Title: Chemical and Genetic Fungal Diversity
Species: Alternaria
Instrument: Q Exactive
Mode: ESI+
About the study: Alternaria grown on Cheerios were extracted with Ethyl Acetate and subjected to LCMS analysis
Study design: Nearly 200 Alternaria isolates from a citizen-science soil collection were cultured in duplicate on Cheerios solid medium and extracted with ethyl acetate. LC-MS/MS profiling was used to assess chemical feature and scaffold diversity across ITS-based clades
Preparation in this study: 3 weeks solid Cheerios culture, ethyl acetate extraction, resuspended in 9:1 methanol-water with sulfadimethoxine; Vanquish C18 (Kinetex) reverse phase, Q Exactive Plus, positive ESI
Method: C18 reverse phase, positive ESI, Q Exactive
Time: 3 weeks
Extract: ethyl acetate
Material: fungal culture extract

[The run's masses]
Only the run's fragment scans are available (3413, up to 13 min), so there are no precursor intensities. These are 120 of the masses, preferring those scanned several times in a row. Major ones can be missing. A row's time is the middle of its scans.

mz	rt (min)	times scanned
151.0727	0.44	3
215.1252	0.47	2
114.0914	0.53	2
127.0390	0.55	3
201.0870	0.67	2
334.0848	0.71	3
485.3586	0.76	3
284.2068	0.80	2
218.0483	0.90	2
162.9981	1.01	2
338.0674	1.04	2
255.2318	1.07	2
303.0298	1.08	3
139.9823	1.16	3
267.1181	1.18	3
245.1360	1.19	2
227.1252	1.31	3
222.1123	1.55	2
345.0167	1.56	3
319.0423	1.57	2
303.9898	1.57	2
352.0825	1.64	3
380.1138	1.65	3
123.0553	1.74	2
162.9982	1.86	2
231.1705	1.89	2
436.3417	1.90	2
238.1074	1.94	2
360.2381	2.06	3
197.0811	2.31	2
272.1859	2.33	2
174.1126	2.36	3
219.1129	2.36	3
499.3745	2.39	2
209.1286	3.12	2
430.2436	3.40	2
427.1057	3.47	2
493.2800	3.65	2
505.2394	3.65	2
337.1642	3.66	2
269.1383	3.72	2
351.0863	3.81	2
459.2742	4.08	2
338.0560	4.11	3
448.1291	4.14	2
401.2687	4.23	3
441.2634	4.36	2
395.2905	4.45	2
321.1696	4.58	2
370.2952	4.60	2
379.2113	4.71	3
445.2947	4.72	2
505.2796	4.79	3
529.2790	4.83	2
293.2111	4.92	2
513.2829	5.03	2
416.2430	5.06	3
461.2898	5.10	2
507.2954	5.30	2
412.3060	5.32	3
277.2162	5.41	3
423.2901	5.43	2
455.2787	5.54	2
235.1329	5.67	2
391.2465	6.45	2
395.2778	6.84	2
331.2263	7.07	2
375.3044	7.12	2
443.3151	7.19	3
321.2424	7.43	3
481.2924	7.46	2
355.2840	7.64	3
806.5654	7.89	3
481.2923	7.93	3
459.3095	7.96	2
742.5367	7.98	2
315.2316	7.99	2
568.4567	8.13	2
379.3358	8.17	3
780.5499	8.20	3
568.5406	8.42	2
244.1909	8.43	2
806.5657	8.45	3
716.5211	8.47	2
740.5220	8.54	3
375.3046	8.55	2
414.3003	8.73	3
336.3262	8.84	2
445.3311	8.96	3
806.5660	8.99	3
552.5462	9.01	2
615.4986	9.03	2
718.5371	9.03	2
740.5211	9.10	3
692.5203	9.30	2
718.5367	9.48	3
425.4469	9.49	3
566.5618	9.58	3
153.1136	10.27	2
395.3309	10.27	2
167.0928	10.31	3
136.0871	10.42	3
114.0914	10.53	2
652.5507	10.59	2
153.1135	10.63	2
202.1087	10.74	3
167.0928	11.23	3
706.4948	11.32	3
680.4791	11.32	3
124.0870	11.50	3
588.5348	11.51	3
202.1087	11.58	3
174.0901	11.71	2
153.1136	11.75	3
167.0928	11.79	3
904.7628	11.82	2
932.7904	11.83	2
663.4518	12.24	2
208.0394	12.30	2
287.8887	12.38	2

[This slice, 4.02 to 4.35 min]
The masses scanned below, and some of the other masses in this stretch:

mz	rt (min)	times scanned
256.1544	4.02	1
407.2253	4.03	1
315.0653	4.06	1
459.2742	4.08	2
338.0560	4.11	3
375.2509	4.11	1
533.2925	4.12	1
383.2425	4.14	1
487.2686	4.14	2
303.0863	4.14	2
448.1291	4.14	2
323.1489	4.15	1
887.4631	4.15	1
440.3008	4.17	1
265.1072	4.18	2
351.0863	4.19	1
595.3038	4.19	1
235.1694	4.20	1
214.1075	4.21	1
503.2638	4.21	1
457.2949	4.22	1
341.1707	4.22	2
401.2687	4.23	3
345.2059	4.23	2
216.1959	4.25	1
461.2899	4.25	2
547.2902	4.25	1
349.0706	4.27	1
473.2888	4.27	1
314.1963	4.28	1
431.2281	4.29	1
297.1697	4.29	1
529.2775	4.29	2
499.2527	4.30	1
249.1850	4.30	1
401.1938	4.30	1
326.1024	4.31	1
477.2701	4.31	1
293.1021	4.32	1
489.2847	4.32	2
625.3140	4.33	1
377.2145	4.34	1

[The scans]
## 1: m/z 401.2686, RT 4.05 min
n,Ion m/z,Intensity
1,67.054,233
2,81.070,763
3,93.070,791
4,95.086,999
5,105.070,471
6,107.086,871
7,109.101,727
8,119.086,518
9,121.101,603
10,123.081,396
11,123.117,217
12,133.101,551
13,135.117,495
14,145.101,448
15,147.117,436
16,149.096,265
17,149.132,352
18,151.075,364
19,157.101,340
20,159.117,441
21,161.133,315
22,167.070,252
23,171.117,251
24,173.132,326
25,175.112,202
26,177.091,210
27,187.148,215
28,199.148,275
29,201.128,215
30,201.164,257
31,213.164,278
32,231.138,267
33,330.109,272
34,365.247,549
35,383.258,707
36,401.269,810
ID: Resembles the [M+H-H2O]+ spectrum of terpestacin (CC1=CCC2(C)C(=O)C(O)=C(C(C)CO)C2CC=C(C)C(O)CCC(C)=CCC1, m/z 385.2737); the precursor differs by +O. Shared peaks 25, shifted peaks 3. That gives C25H37O4+. Most simply an extra oxygen (hydroxylated or oxidized form), position undetermined. The formula is firmer than the structure.
Fragment ions:
  401.269: precursor
  383.258: C25H35O3+ (loss of H2O)
  365.247: C25H33O2+ (loss of 2 H2O)
  231.138: C15H19O2+ (loss of C10H18O2)
  201.164: C15H21+
  201.128: C14H17O+
  187.148: C14H19+
  175.112: C12H15O+
  173.132: C13H17+
  167.070: C9H11O3+
  161.133: C12H17+
  159.117: C12H15+
  157.101: C12H13+
  151.075: C9H11O2+
  149.132: C11H17+
  149.096: C10H13O+
  147.117: C11H15+
  145.101: C11H13+
  135.117: C10H15+
  123.081: C8H11O+
  119.086: C9H11+
  109.101: C8H13+
  107.086: C8H11+
  105.070: C8H9+
  95.086: C7H11+
  93.070: C7H9+
  81.070: C6H9+

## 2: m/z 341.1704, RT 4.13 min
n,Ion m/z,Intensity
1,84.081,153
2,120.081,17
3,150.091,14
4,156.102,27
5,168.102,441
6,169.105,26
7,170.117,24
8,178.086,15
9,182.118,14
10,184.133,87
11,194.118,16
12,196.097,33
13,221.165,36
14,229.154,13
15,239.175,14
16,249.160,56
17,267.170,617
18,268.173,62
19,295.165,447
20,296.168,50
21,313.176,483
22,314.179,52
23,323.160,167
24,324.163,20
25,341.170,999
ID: C16H25N2O6+; most likely C16H24N2O6 as [M+H]+. No structure assigned.
Fragment ions:
  341.170: precursor
  323.160: C16H23N2O5+ (loss of H2O)
  313.176: C15H25N2O5+ (loss of CO)
  295.165: C15H23N2O4+ (loss of CH2O2)
  267.170: C14H23N2O3+ (loss of C2H2O3)
  249.160: C14H21N2O2+ (loss of C2H4O4)
  221.165: C13H21N2O+ (loss of C3H4O5)
  196.097: C10H14NO3+ (loss of C6H11NO3)
  184.133: C10H18NO2+ (loss of C6H7NO4)
  168.102: C9H14NO2+ (loss of C7H11NO4)
  156.102: C8H14NO2+ (loss of C8H11NO4)
  84.081: C5H10N+

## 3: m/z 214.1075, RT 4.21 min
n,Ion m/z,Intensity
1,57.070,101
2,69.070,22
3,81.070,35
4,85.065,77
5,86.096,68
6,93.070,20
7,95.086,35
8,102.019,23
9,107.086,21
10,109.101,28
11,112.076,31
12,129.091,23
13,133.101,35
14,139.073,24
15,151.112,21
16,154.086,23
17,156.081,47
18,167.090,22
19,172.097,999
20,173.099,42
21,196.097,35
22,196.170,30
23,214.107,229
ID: Composition C10H16NO4+; not identified further.
Fragment ions:
  214.107: precursor
  172.097: C8H14NO3+ (loss of C2H2O)
  86.096: C5H12N+ (loss of C5H4O4)
  85.065: C5H9O+ (loss of C5H7NO3)
  57.070: C4H9+ (loss of C6H7NO4)

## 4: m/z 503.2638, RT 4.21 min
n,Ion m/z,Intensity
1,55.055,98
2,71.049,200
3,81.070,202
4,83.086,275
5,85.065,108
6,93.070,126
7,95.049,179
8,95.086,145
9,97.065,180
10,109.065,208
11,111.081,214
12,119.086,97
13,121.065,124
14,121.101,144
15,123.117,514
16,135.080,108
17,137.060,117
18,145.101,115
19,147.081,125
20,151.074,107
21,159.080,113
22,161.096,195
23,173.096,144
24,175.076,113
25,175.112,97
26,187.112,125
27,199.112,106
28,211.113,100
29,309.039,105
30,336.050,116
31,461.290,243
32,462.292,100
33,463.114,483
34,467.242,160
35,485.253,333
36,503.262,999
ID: Composition C28H39O8+; not identified further.
Fragment ions:
  503.262: precursor
  485.253: C28H37O7+ (loss of H2O)
  467.242: C28H35O6+ (loss of 2 H2O)
  211.113: C15H15O+
  199.112: C14H15O+
  187.112: C13H15O+
  175.112: C12H15O+
  175.076: C11H11O2+
  173.096: C12H13O+
  161.096: C11H13O+
  159.080: C11H11O+
  147.081: C10H11O+
  145.101: C11H13+
  137.060: C8H9O2+
  135.080: C9H11O+
  121.065: C8H9O+
  119.086: C9H11+
  111.081: C7H11O+
  109.065: C7H9O+
  97.065: C6H9O+
  95.086: C7H11+
  95.049: C6H7O+
  93.070: C7H9+
  85.065: C5H9O+
  83.086: C6H11+
  81.070: C6H9+
  71.049: C4H7O+
  55.055: C4H7+

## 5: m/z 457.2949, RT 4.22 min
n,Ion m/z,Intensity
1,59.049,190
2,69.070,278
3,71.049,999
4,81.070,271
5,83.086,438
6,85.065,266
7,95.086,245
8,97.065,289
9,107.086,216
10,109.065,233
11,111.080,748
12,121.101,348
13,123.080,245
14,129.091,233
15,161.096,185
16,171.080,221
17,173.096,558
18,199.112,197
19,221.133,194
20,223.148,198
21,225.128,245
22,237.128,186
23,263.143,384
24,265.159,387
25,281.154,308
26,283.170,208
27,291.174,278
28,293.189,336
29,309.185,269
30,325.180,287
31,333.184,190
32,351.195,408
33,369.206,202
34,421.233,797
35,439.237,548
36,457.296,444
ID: Composition C28H41O5+; not identified further.
Fragment ions:
  457.296: precursor
  369.206: C23H29O4+ (loss of C5H12O)
  325.180: C21H25O3+ (loss of C7H16O2)
  309.185: C21H25O2+ (loss of C7H16O3)
  293.189: C21H25O+ (loss of C7H16O4)
  283.170: C19H23O2+ (loss of C9H18O3)
  281.154: C19H21O2+ (loss of C9H20O3)
  265.159: C19H21O+ (loss of C9H20O4)
  237.128: C17H17O+
  225.128: C16H17O+
  223.148: C17H19+
  221.133: C17H17+
  199.112: C14H15O+
  173.096: C12H13O+
  171.080: C12H11O+
  161.096: C11H13O+
  129.091: C7H13O2+
  123.080: C8H11O+
  111.080: C7H11O+
  109.065: C7H9O+
  107.086: C8H11+
  97.065: C6H9O+
  95.086: C7H11+
  85.065: C5H9O+
  83.086: C6H11+
  81.070: C6H9+
  71.049: C4H7O+
  69.070: C5H9+
  59.049: C3H7O+

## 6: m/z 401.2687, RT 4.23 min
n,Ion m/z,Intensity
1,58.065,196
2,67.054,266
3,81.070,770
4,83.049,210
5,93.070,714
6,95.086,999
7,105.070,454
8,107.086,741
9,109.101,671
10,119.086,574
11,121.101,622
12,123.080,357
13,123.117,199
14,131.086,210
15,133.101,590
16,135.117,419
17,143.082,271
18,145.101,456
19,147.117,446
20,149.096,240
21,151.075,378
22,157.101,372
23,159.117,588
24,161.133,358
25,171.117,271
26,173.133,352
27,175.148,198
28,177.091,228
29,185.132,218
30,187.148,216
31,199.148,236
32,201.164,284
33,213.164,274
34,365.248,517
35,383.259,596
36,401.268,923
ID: Composition C25H37O4+; not identified further.
Fragment ions:
  401.268: precursor
  383.259: C25H35O3+ (loss of H2O)
  365.248: C25H33O2+ (loss of 2 H2O)
  213.164: C16H21+ (loss of C9H16O4)
  201.164: C15H21+
  199.148: C15H19+
  187.148: C14H19+
  185.132: C14H17+
  177.091: C11H13O2+
  175.148: C13H19+
  173.133: C13H17+
  171.117: C13H15+
  161.133: C12H17+
  159.117: C12H15+
  157.101: C12H13+
  151.075: C9H11O2+
  149.096: C10H13O+
  147.117: C11H15+
  145.101: C11H13+
  135.117: C10H15+
  131.086: C10H11+
  123.080: C8H11O+
  119.086: C9H11+
  109.101: C8H13+
  107.086: C8H11+
  105.070: C8H9+
  95.086: C7H11+
  93.070: C7H9+
  83.049: C5H7O+
  81.070: C6H9+
  67.054: C5H7+

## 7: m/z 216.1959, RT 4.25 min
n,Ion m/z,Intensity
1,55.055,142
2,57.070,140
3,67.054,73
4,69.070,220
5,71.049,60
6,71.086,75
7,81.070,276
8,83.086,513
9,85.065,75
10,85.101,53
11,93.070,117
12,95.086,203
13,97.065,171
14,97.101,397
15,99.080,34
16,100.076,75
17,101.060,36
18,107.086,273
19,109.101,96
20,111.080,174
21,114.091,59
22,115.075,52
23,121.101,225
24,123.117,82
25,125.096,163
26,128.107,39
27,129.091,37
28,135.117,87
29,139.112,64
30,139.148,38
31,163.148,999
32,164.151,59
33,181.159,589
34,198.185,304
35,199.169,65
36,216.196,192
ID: Composition C12H26NO2+; not identified further. Class: Fatty Acyls.
Fragment ions:
  216.196: precursor
  199.169: C12H23O2+ (loss of NH3)
  198.185: C12H24NO+ (loss of H2O)
  181.159: C12H21O+ (loss of H2O + NH3)
  163.148: C12H19+ (loss of 2 H2O + NH3)
  139.112: C9H15O+
  135.117: C10H15+
  115.075: C6H11O2+ (loss of C6H15N)
  114.091: C6H12NO+ (loss of C6H14O)
  111.080: C7H11O+
  109.101: C8H13+
  107.086: C8H11+
  100.076: C5H10NO+ (loss of C7H16O)
  97.101: C7H13+ (loss of C5H13NO2)
  97.065: C6H9O+
  95.086: C7H11+
  93.070: C7H9+
  85.101: C6H13+ (loss of C6H13NO2)
  85.065: C5H9O+ (loss of C7H17NO)
  83.086: C6H11+ (loss of C6H15NO2)
  81.070: C6H9+
  71.086: C5H11+ (loss of C7H15NO2)
  71.049: C4H7O+ (loss of C8H19NO)
  69.070: C5H9+ (loss of C7H17NO2)
  67.054: C5H7+
  57.070: C4H9+ (loss of C8H17NO2)
  55.055: C4H7+ (loss of C8H19NO2)

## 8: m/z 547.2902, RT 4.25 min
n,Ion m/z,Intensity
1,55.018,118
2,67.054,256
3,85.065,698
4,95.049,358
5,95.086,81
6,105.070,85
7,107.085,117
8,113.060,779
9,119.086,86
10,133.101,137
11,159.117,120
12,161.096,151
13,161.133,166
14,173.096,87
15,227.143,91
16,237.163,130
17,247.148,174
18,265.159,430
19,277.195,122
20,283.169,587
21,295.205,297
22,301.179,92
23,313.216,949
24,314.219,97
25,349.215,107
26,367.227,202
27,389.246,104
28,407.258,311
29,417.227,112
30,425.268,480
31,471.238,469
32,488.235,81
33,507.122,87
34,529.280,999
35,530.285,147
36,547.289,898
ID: Composition C30H43O9+; not identified further.
Fragment ions:
  547.289: precursor
  529.280: C30H41O8+ (loss of H2O)
  471.238: C27H35O7+ (loss of C3H8O2)
  425.268: C27H37O4+ (loss of C3H6O5)
  417.227: C24H33O6+ (loss of C6H10O3)
  407.258: C27H35O3+ (loss of C3H8O6)
  367.227: C24H31O3+ (loss of C6H12O6)
  349.215: C24H29O2+ (loss of C6H14O7)
  313.216: C21H29O2+
  301.179: C19H25O3+
  295.205: C21H27O+
  283.169: C19H23O2+
  277.195: C21H25+
  265.159: C19H21O+
  247.148: C19H19+
  227.143: C16H19O+
  173.096: C12H13O+
  161.133: C12H17+
  161.096: C11H13O+
  159.117: C12H15+
  119.086: C9H11+
  113.060: C6H9O2+
  107.085: C8H11+
  105.070: C8H9+
  95.086: C7H11+
  95.049: C6H7O+
  85.065: C5H9O+
  67.054: C5H7+
  55.018: C3H3O+

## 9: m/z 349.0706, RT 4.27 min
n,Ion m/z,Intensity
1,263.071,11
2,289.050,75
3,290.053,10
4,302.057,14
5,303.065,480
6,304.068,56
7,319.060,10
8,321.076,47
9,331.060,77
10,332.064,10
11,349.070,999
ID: C20H13O6+; most likely C20H12O6 as [M+H]+. No structure assigned.
Possible structures for C20H12O6 [M+H]+ (probability):
  O=c1ccc2c3c4c(c(O)cc3c3ccc(O)c1c3-2)C(O)C1OC1C=4O: 0.18
  Daldinone B, O=C1C(O)c2c(O)cc3c(c2C2OC12)-c1ccc(O)c2c(O)ccc-3c12: 0.04
  Altertoxin III, O=C1c2c(O)ccc3c2C(c2ccc(O)c4c2C3C2OC2C4=O)C2OC12: 0.04
  O=C1c2c(O)ccc3c2C(C2OC12)C1c2c-3ccc(O)c2C(=O)C2OC21 (in silico): 0.04
  not listed: 0.70
Fragment ions:
  349.070: precursor
  331.060: C20H11O5+ (loss of H2O)
  321.076: C19H13O5+ (loss of CO)
  303.065: C19H11O4+ (loss of CH2O2)

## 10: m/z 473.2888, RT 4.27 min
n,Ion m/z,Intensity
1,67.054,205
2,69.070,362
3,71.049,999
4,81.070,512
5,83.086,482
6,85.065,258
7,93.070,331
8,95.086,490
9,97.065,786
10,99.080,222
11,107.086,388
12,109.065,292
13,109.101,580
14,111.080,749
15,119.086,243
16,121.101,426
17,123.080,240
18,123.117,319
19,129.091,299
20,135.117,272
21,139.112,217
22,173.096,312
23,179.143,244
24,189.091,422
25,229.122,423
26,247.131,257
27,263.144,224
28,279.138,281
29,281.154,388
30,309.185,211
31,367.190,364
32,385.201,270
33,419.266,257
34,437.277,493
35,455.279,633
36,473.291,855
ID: Composition C28H41O6+; not identified further.
Fragment ions:
  473.291: precursor
  455.279: C28H39O5+ (loss of H2O)
  385.201: C23H29O5+ (loss of C5H12O)
  309.185: C21H25O2+ (loss of C7H16O4)
  281.154: C19H21O2+ (loss of C9H20O4)
  229.122: C15H17O2+
  189.091: C12H13O2+
  179.143: C12H19O+
  173.096: C12H13O+
  139.112: C9H15O+
  135.117: C10H15+
  129.091: C7H13O2+
  123.080: C8H11O+
  119.086: C9H11+
  111.080: C7H11O+
  109.101: C8H13+
  109.065: C7H9O+
  107.086: C8H11+
  99.080: C6H11O+
  97.065: C6H9O+
  95.086: C7H11+
  93.070: C7H9+
  85.065: C5H9O+
  83.086: C6H11+
  81.070: C6H9+
  71.049: C4H7O+
  69.070: C5H9+
  67.054: C5H7+

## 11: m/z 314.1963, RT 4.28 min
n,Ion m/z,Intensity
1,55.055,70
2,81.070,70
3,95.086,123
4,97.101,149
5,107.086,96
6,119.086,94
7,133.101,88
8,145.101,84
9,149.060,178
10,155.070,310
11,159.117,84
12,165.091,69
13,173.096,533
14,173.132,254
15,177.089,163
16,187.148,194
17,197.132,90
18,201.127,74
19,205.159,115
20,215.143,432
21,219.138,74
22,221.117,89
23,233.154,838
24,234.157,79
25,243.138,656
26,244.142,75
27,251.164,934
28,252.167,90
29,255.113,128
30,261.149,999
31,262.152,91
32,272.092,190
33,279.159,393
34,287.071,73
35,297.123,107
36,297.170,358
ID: Composition C16H28NO5+; not identified further.
Fragment ions:
  297.170: C16H25O5+ (loss of NH3)
  279.159: C16H23O4+ (loss of H2O + NH3)
  261.149: C16H21O3+ (loss of 2 H2O + NH3)
  251.164: C15H23O3+ (loss of CH5NO2)
  243.138: C16H19O2+
  233.154: C15H21O2+
  221.117: C13H17O3+
  219.138: C14H19O2+
  215.143: C15H19O+
  205.159: C14H21O+ (loss of C2H7NO4)
  201.127: C14H17O+
  197.132: C15H17+
  187.148: C14H19+
  173.132: C13H17+
  165.091: C10H13O2+ (loss of C6H15NO3)
  159.117: C12H15+
  155.070: C8H11O3+ (loss of C8H17NO2)
  149.060: C9H9O2+
  145.101: C11H13+
  119.086: C9H11+ (loss of C7H17NO5)
  107.086: C8H11+
  97.101: C7H13+
  95.086: C7H11+
  81.070: C6H9+
  55.055: C4H7+

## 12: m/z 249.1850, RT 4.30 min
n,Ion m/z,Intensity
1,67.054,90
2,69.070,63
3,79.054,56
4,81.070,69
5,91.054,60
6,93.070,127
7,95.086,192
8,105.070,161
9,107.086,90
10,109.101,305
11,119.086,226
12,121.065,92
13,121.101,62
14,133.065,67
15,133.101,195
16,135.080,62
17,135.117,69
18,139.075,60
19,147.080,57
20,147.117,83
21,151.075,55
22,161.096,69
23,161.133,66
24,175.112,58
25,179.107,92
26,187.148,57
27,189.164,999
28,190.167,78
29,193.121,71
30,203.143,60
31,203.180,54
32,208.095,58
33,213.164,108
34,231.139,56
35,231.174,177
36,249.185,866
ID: Composition C16H25O2+; not identified further.
Fragment ions:
  249.185: precursor
  231.174: C16H23O+ (loss of H2O)
  213.164: C16H21+ (loss of 2 H2O)
  203.180: C15H23+ (loss of CH2O2)
  203.143: C14H19O+ (loss of C2H6O)
  193.121: C12H17O2+ (loss of C4H8)
  189.164: C14H21+ (loss of C2H4O2)
  187.148: C14H19+ (loss of C2H6O2)
  179.107: C11H15O2+ (loss of C5H10)
  175.112: C12H15O+ (loss of C4H10O)
  161.133: C12H17+ (loss of C4H8O2)
  161.096: C11H13O+ (loss of C5H12O)
  151.075: C9H11O2+ (loss of C7H14)
  147.117: C11H15+ (loss of C5H10O2)
  147.080: C10H11O+ (loss of C6H14O)
  139.075: C8H11O2+ (loss of C8H14)
  135.117: C10H15+ (loss of C6H10O2)
  135.080: C9H11O+ (loss of C7H14O)
  133.065: C9H9O+ (loss of C7H16O)
  121.065: C8H9O+ (loss of C8H16O)
  119.086: C9H11+ (loss of C7H14O2)
  109.101: C8H13+ (loss of C8H12O2)
  107.086: C8H11+ (loss of C8H14O2)
  105.070: C8H9+ (loss of C8H16O2)
  95.086: C7H11+ (loss of C9H14O2)
  93.070: C7H9+ (loss of C9H16O2)
  91.054: C7H7+ (loss of C9H18O2)
  81.070: C6H9+ (loss of C10H16O2)
  79.054: C6H7+ (loss of C10H18O2)
  69.070: C5H9+ (loss of C11H16O2)
  67.054: C5H7+ (loss of C11H18O2)

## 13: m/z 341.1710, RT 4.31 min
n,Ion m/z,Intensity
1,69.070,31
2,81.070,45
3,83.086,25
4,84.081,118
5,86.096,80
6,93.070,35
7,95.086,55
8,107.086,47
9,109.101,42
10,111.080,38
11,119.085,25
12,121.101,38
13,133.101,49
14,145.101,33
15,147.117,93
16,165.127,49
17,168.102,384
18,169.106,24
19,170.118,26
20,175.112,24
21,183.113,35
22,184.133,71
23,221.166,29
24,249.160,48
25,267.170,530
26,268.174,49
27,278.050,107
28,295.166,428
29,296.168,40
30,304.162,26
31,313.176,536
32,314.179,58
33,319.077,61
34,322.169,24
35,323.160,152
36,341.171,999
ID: C16H25N2O6+; most likely C16H24N2O6 as [M+H]+. No structure assigned.
Fragment ions:
  341.171: precursor
  323.160: C16H23N2O5+ (loss of H2O)
  313.176: C15H25N2O5+ (loss of CO)
  295.166: C15H23N2O4+ (loss of CH2O2)
  267.170: C14H23N2O3+ (loss of C2H2O3)
  249.160: C14H21N2O2+ (loss of C2H4O4)
  184.133: C10H18NO2+ (loss of C6H7NO4)
  183.113: C9H15N2O2+ (loss of C7H10O4)
  175.112: C12H15O+ (loss of C4H10N2O5)
  170.118: C9H16NO2+ (loss of C7H9NO4)
  168.102: C9H14NO2+ (loss of C7H11NO4)
  165.127: C11H17O+ (loss of C5H8N2O5)
  147.117: C11H15+ (loss of C5H10N2O6)
  145.101: C11H13+ (loss of C5H12N2O6)
  119.085: C9H11+
  111.080: C7H11O+
  109.101: C8H13+
  107.086: C8H11+
  95.086: C7H11+
  93.070: C7H9+
  86.096: C5H12N+
  84.081: C5H10N+
  83.086: C6H11+
  81.070: C6H9+
  69.070: C5H9+

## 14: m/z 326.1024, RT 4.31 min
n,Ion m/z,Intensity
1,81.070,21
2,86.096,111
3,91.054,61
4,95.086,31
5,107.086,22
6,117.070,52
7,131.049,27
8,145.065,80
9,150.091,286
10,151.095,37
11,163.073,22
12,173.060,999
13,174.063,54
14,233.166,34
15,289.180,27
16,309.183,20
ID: Composition C18H16NO5+; not identified further. Class: Benzene and substituted derivatives.
Fragment ions:
  173.060: C11H9O2+ (loss of C7H7NO3)
  145.065: C10H9O+ (loss of C8H7NO4)
  117.070: C9H9+
  91.054: C7H7+

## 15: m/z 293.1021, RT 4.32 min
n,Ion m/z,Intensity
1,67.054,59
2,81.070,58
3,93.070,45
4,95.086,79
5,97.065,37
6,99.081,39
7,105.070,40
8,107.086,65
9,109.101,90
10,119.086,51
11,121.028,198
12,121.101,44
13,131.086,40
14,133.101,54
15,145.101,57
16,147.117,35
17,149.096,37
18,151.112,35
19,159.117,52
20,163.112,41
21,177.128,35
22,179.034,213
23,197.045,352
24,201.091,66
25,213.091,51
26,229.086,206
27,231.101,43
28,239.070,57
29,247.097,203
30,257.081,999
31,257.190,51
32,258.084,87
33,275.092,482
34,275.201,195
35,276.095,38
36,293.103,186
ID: C15H17O6+; most likely C15H16O6 as [M+H]+. No structure assigned.
Fragment ions:
  293.103: precursor
  275.092: C15H15O5+ (loss of H2O)
  257.081: C15H13O4+ (loss of 2 H2O)
  247.097: C14H15O4+ (loss of CH2O2)
  239.070: C15H11O3+ (loss of 3 H2O)
  231.101: C14H15O3+ (loss of CH2O3)
  229.086: C14H13O3+ (loss of CH2O2 + H2O)
  213.091: C14H13O2+ (loss of CH4O4)
  201.091: C13H13O2+ (loss of C2H4O4)
  197.045: C9H9O5+ (loss of C6H8O)
  179.034: C9H7O4+ (loss of C6H10O2)
  163.112: C11H15O+ (loss of C4H2O5)
  159.117: C12H15+ (loss of C3H2O6)
  145.101: C11H13+ (loss of C4H4O6)
  131.086: C10H11+ (loss of C5H6O6)
  121.028: C7H5O2+ (loss of C8H12O4)
  119.086: C9H11+ (loss of C6H6O6)
  109.101: C8H13+ (loss of C7H4O6)
  107.086: C8H11+ (loss of C7H6O6)
  105.070: C8H9+ (loss of C7H8O6)
  95.086: C7H11+ (loss of C8H6O6)
  93.070: C7H9+
  81.070: C6H9+
  67.054: C5H7+

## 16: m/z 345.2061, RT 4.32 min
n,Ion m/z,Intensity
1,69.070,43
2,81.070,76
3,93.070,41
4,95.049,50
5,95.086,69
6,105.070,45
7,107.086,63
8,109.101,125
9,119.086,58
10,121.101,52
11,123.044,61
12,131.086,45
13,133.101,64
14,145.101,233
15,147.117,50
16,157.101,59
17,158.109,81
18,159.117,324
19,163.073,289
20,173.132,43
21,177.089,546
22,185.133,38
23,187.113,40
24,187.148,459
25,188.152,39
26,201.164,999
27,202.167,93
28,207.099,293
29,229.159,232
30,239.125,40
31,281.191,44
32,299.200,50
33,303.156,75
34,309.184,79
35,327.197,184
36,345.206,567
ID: Composition C21H29O4+; not identified further.
Fragment ions:
  345.206: precursor
  309.184: C21H25O2+ (loss of 2 H2O)
  299.200: C20H27O2+ (loss of CH2O2)
  229.159: C16H21O+ (loss of C5H8O3)
  201.164: C15H21+ (loss of C6H8O4)
  187.148: C14H19+ (loss of C7H10O4)
  187.113: C13H15O+ (loss of C8H14O3)
  173.132: C13H17+ (loss of C8H12O4)
  159.117: C12H15+ (loss of C9H14O4)
  157.101: C12H13+ (loss of C9H16O4)
  147.117: C11H15+ (loss of C10H14O4)
  145.101: C11H13+
  131.086: C10H11+
  123.044: C7H7O2+
  119.086: C9H11+
  109.101: C8H13+
  107.086: C8H11+
  105.070: C8H9+
  95.086: C7H11+
  95.049: C6H7O+
  93.070: C7H9+
  81.070: C6H9+
  69.070: C5H9+

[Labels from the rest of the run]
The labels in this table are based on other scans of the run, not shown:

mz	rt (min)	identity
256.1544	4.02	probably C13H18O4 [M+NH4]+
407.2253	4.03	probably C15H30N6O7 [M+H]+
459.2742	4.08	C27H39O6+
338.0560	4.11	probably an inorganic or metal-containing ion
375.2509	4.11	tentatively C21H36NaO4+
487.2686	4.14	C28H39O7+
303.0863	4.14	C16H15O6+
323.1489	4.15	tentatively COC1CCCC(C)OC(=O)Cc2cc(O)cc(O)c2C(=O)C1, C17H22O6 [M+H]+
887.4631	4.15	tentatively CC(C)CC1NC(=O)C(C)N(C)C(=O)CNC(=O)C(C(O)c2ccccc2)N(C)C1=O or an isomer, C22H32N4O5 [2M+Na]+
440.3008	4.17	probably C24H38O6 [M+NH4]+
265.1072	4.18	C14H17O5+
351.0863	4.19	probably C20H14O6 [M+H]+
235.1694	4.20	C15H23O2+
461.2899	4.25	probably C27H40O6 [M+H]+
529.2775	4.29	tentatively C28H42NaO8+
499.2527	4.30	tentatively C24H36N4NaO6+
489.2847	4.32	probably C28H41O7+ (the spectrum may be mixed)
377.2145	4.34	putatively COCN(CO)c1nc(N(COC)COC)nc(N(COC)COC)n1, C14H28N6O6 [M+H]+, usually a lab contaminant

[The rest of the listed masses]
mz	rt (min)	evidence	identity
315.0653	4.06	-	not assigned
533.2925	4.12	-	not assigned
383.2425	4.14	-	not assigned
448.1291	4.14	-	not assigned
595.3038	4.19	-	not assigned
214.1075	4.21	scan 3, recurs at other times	C10H16NO4+ (perhaps background, or a peak's tail)
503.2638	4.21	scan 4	C28H39O8+
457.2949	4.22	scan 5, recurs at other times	C28H41O5+ (perhaps background, or a peak's tail)
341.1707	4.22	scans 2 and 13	probably C16H24N2O6 [M+H]+
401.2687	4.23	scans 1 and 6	C25H37O4+
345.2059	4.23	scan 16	C21H29O4+
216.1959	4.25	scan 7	C12H26NO2+
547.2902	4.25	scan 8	C30H43O9+
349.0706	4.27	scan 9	probably C20H12O6 [M+H]+
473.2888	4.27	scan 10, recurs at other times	C28H41O6+ (perhaps background, or a peak's tail)
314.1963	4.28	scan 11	C16H28NO5+
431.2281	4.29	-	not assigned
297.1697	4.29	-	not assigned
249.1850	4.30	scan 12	C16H25O2+
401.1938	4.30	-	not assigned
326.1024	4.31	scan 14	C18H16NO5+
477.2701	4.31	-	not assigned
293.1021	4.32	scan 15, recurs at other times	probably C15H16O6 [M+H]+ (perhaps background, or a peak's tail)
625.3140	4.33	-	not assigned